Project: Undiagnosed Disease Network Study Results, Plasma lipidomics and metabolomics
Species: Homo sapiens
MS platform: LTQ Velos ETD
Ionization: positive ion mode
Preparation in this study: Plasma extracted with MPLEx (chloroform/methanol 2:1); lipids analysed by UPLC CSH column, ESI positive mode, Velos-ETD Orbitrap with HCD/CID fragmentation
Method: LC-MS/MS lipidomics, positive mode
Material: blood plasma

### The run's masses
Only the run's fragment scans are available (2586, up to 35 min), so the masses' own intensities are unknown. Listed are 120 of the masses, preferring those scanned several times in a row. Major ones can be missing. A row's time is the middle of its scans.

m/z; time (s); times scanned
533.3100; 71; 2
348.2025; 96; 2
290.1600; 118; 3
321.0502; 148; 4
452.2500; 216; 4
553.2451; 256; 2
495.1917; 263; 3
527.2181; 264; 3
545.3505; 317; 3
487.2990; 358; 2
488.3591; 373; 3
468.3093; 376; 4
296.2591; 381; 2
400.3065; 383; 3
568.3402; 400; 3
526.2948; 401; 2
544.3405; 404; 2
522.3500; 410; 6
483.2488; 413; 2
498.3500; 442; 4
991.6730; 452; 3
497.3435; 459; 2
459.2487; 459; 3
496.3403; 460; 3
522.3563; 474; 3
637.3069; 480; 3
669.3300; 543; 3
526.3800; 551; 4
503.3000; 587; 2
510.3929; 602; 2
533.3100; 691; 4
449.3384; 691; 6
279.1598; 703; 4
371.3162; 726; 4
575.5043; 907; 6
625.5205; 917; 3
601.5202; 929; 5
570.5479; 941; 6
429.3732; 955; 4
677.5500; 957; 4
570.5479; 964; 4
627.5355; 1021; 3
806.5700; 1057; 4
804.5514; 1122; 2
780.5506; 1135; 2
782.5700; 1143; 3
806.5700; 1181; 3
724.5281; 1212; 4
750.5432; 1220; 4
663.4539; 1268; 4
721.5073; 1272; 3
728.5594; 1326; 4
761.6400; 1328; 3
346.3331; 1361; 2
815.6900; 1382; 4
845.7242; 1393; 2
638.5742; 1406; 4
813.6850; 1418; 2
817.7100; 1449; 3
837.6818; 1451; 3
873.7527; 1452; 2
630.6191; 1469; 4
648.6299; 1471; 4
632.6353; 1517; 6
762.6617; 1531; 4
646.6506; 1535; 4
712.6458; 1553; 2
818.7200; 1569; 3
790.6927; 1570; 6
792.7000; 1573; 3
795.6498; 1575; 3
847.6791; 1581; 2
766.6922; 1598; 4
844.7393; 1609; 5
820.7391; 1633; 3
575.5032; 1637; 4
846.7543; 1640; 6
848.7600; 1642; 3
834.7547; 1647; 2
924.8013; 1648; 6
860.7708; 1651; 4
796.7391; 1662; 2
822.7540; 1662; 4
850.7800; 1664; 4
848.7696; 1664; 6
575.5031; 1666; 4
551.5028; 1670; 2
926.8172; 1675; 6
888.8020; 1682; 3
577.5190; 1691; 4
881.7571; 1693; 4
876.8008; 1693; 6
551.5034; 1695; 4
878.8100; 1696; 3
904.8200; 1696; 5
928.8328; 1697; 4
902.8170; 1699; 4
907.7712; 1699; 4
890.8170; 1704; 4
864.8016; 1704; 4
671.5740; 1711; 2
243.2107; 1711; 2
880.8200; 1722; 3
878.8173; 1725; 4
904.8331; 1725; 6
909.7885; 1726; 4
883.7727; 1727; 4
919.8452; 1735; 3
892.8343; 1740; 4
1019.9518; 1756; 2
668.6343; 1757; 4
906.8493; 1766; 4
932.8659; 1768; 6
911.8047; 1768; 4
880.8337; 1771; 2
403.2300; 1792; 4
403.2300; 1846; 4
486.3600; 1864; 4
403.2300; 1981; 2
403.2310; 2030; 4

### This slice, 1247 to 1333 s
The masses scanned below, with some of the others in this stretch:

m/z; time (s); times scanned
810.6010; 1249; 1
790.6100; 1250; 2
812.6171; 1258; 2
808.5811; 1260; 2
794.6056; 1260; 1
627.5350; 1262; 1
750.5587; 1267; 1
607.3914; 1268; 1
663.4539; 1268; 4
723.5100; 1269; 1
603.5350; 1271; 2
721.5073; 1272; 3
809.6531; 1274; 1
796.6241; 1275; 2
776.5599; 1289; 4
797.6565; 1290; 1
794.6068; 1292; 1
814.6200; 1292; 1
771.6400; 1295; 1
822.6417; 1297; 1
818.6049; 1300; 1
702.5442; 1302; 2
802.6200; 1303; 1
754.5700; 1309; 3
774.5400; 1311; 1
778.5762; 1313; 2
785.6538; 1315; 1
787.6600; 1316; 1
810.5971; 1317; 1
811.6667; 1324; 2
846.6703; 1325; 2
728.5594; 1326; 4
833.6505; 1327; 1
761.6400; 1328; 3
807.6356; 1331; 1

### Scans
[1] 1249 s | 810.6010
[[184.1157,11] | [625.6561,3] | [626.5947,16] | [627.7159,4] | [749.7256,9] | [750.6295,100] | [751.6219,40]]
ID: Composition C46H85NO8P+; not identified further. A better scan would help confirm this.

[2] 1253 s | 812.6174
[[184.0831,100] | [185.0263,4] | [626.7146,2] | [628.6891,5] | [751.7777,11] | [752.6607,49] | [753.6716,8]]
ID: Ion formula probably C46H87NO8P+. A better scan would help confirm this.

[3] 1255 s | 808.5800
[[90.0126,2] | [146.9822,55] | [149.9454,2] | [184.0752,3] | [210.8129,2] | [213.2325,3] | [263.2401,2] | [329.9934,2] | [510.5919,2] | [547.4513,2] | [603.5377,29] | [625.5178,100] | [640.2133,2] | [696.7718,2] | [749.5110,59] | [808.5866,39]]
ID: Ion formula probably C44H84NNaO8P+. (p = 0.64). Class: Glycerophospholipids.
Fragment ions: 146.9822 C2H5NaO4P+; 603.5377 C39H71O4+; 749.5110 C41H75NaO8P+ (loss of C3H9N); 808.5866 precursor

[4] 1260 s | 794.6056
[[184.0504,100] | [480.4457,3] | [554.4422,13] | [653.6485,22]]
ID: Likely formula C46H84NO7P ([M+H]+, ion C46H85NO7P+). A better scan would help confirm this. (p = 0.74)

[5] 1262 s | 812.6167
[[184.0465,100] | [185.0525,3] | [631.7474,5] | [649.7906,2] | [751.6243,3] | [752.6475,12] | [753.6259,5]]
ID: Ion formula probably C46H87NO8P+. Another ion of the same compound would help confirm this.

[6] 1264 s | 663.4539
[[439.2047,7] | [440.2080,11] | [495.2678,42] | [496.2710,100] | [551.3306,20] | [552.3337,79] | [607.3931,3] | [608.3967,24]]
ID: [M+H]+ of C42H63O4P, probably Tris(2,4-di-tert-butylphenyl)phosphate, CC(C)(C)c1ccc(OP(=O)(Oc2ccc(C(C)(C)C)cc2C(C)(C)C)Oc2ccc(C(C)(C)C)cc2C(C)(C)C)c(C(C)(C)C)c1.

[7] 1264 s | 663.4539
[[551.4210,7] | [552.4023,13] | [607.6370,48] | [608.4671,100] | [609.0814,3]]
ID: Composition C42H64O4P+; not identified further. A better scan would help confirm this. Some main peaks are unassigned, so the spectrum may be mixed.

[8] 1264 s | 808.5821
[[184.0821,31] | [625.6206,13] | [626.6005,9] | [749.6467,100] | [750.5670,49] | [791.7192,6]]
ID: Ion formula probably C44H84NNaO8P+. A better scan would help confirm this. Some main peaks are unassigned, so the spectrum may be mixed.

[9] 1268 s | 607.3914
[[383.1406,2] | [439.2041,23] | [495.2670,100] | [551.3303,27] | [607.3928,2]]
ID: Likely formula C38H55O4P ([M+H]+, ion C38H56O4P+). (p = 0.88). Class: Organic phosphoric acids and derivatives.
Fragment ions: 439.2041 C26H32O4P+; 495.2670 C30H40O4P+; 551.3303 C34H48O4P+ (loss of C4H8); 607.3928 precursor
Structure candidates for C38H55O4P [M+H]+, most likely first: CC(C)(C)c1ccc(OP(=O)(Oc2ccc(C(C)(C)C)cc2C(C)(C)C)Oc2ccc(C(C)(C)C)cc2C(C)(C)C)cc1 (in silico) 16%; (2-tert-butylphenyl) bis(2,4-ditert-butylphenyl) phosphate, CC(C)(C)c1ccc(OP(=O)(Oc2ccccc2C(C)(C)C)Oc2ccc(C(C)(C)C)cc2C(C)(C)C)c(C(C)(C)C)c1 4%; not listed 80%

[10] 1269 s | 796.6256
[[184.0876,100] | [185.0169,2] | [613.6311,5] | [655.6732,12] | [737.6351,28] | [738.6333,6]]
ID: Ion formula probably C46H87NO7P+. A better scan would help confirm this.

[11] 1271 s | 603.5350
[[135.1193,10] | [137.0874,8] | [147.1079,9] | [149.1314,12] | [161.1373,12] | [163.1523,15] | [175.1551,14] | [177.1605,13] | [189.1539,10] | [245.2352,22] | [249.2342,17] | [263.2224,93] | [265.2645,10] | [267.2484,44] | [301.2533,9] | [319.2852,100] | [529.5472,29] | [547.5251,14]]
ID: Ion formula probably C39H71O4+.

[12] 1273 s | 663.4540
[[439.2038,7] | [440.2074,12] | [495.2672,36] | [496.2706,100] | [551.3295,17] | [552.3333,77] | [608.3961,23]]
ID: [M+H]+ of C42H63O4P, probably Tris(2,4-di-tert-butylphenyl)phosphate, CC(C)(C)c1ccc(OP(=O)(Oc2ccc(C(C)(C)C)cc2C(C)(C)C)Oc2ccc(C(C)(C)C)cc2C(C)(C)C)c(C(C)(C)C)c1.

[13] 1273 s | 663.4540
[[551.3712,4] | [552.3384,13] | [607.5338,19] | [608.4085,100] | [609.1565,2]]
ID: Composition C42H64O4P+; not identified further. A better scan would help confirm this.

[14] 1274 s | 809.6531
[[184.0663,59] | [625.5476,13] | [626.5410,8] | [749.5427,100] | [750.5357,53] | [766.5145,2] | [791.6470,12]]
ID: Ion formula probably C47H90N2O6P+. A better scan would help confirm this. Some main peaks are unassigned, so the spectrum may be mixed.

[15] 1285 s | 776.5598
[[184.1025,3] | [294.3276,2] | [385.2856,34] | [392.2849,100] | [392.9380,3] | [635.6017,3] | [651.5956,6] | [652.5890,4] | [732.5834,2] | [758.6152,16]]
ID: Ion formula probably C45H79NO7P+. (p = 0.73).
Fragment ions: 385.2856 C22H42O3P+

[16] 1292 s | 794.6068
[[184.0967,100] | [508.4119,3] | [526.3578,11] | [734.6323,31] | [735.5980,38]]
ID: Likely formula C46H84NO7P ([M+H]+, ion C46H85NO7P+). (p = 0.79). Class: Glycerophospholipids. A better scan would help confirm this.
Fragment ions: 184.0967 C9H14NO3+

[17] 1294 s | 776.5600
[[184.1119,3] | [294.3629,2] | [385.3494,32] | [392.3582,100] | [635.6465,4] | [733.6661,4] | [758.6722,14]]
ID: Likely the lipid PE O-40:7 (C45H78NO7P, [M+H]+). A better scan would help confirm this. (p = 0.88)

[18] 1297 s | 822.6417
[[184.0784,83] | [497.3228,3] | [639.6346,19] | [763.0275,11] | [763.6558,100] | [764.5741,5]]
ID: Ion formula probably C48H89NO7P+. A better scan would help confirm this. Some main peaks are unassigned, so the spectrum may be mixed.

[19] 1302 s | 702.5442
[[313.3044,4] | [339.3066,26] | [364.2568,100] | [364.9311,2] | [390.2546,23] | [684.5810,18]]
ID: Composition C39H77NO7P+; not identified further. A better scan would help confirm this. Some main peaks are unassigned, so the spectrum may be mixed.

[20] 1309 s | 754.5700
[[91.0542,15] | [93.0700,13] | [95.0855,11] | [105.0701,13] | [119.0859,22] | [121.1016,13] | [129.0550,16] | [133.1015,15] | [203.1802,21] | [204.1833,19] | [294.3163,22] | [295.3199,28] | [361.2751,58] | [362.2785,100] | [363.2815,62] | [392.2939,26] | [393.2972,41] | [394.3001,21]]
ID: Small ions: 133.1015 C10H13+, 129.0550 C6H9O3+, 121.1016 C9H13+, 119.0859 C9H11+, 105.0701 C8H9+, 95.0855 C7H11+, 93.0700 C7H9+, 91.0542 C7H7+. Possible markers: 91.0542 (benzyl or tropylium).

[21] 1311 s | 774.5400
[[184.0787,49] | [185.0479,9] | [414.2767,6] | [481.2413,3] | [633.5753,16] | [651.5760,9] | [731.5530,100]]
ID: Ion formula probably C43H78NNaO7P+. A better scan would help confirm this. Some main peaks are unassigned, so the spectrum may be mixed.

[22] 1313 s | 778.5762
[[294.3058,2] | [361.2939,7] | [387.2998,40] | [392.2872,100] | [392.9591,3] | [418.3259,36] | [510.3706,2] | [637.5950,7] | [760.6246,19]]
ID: Ion formula probably C45H81NO7P+. A better scan would help confirm this.

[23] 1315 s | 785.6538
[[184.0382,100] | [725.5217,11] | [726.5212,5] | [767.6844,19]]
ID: Tentatively the lipid SM 40:2;O2 (C45H90N2O6P, [M]+). (p = 0.64).
Fragment ions: 184.0382 C4H11NO5P+

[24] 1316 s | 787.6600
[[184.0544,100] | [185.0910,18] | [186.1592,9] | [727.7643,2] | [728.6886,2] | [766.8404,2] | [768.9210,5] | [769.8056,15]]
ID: Ion formula probably C45H90N2O6P+. The selected precursor is its M+2 isotope peak.

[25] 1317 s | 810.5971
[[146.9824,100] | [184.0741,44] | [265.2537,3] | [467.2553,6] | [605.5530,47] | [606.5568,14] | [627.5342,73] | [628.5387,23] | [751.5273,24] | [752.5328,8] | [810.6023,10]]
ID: Composition C44H86NNaO8P+; not identified further. A better scan would help confirm this. (p = 0.93).
Fragment ions: 146.9824 C2H5NaO4P+; 467.2553 C23H41NaO6P+; 605.5530 C39H73O4+; 751.5273 C41H77NaO8P+ (loss of C3H9N); 810.6023 precursor

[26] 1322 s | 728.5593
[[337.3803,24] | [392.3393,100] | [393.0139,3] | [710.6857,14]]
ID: Ion formula probably C41H79NO7P+.

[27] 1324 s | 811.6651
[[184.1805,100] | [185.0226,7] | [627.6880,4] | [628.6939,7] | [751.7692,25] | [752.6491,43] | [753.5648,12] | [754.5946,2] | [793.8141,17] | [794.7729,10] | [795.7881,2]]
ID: Ion formula probably C47H92N2O6P+. A better scan would help confirm this.

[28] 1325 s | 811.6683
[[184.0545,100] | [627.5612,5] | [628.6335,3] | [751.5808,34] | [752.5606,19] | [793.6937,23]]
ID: Ion formula probably C47H92N2O6P+. A better scan would help confirm this. Some main peaks are unassigned, so the spectrum may be mixed.

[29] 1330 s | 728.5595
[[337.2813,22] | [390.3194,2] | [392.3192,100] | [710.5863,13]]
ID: Likely the lipid PE 36:1 (C41H80NO8P, [M+H-H2O]+). A better scan would help confirm this. (p = 0.73)

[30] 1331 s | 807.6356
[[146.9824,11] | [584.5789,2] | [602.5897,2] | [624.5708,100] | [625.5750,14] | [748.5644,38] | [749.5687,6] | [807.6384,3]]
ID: Tentatively the lipid SM 40:2;O2 (C45H89N2O6P, [M+Na]+). (p = 0.50).
Fragment ions: 146.9824 C2H5NaO4P+; 748.5644 C42H80NNaO6P+ (loss of C3H9N); 807.6384 precursor

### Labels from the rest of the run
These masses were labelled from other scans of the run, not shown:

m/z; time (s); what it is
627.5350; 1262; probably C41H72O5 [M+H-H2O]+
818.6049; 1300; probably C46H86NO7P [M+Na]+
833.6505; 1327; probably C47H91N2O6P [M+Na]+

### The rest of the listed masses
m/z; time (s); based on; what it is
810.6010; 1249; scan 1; probably C46H85NO8P+
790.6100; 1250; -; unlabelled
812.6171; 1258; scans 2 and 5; tentatively C46H87NO8P+
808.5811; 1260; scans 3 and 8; tentatively C44H84NNaO8P+
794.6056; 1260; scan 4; probably C46H84NO7P [M+H]+
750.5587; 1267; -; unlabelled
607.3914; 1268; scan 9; probably C38H55O4P [M+H]+
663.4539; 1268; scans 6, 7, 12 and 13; likely Tris(2,4-di-tert-butylphenyl)phosphate, C42H63O4P [M+H]+, usually a lab contaminant
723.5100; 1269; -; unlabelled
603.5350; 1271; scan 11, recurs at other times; tentatively C39H71O4+ (perhaps background, or a peak's tail)
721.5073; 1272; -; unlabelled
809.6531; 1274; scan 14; tentatively C47H90N2O6P+ (the spectrum may be mixed)
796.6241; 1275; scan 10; tentatively C46H87NO7P+
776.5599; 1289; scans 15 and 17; likely PE O-40:7, C45H78NO7P [M+H]+
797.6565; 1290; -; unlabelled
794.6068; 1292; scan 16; probably C46H84NO7P [M+H]+
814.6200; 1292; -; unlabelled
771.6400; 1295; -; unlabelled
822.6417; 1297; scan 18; tentatively C48H89NO7P+ (the spectrum may be mixed)
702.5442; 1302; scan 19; probably C39H77NO7P+ (the spectrum may be mixed)
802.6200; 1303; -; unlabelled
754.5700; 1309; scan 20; unlabelled
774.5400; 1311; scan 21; tentatively C43H78NNaO7P+ (the spectrum may be mixed)
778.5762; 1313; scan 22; tentatively C45H81NO7P+
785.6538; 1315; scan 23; tentatively SM 40:2;O2, C45H90N2O6P [M]+
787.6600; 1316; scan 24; perhaps an isotope peak of C45H90N2O6P+
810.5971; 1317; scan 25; probably C44H86NNaO8P+
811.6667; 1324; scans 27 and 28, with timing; probably [M+H]+ of the molecule that gives 833.6505 (C47H91N2O6P)
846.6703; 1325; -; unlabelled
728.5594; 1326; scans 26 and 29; likely PE 36:1, C41H80NO8P [M+H-H2O]+
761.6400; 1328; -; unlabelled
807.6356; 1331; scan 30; tentatively SM 40:2;O2, C45H89N2O6P [M+Na]+

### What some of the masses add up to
- At 1327 s, 2 masses probably come from one molecule, C47H91N2O6P: 833.6505 [M+Na]+ and 811.6667 [M+H]+.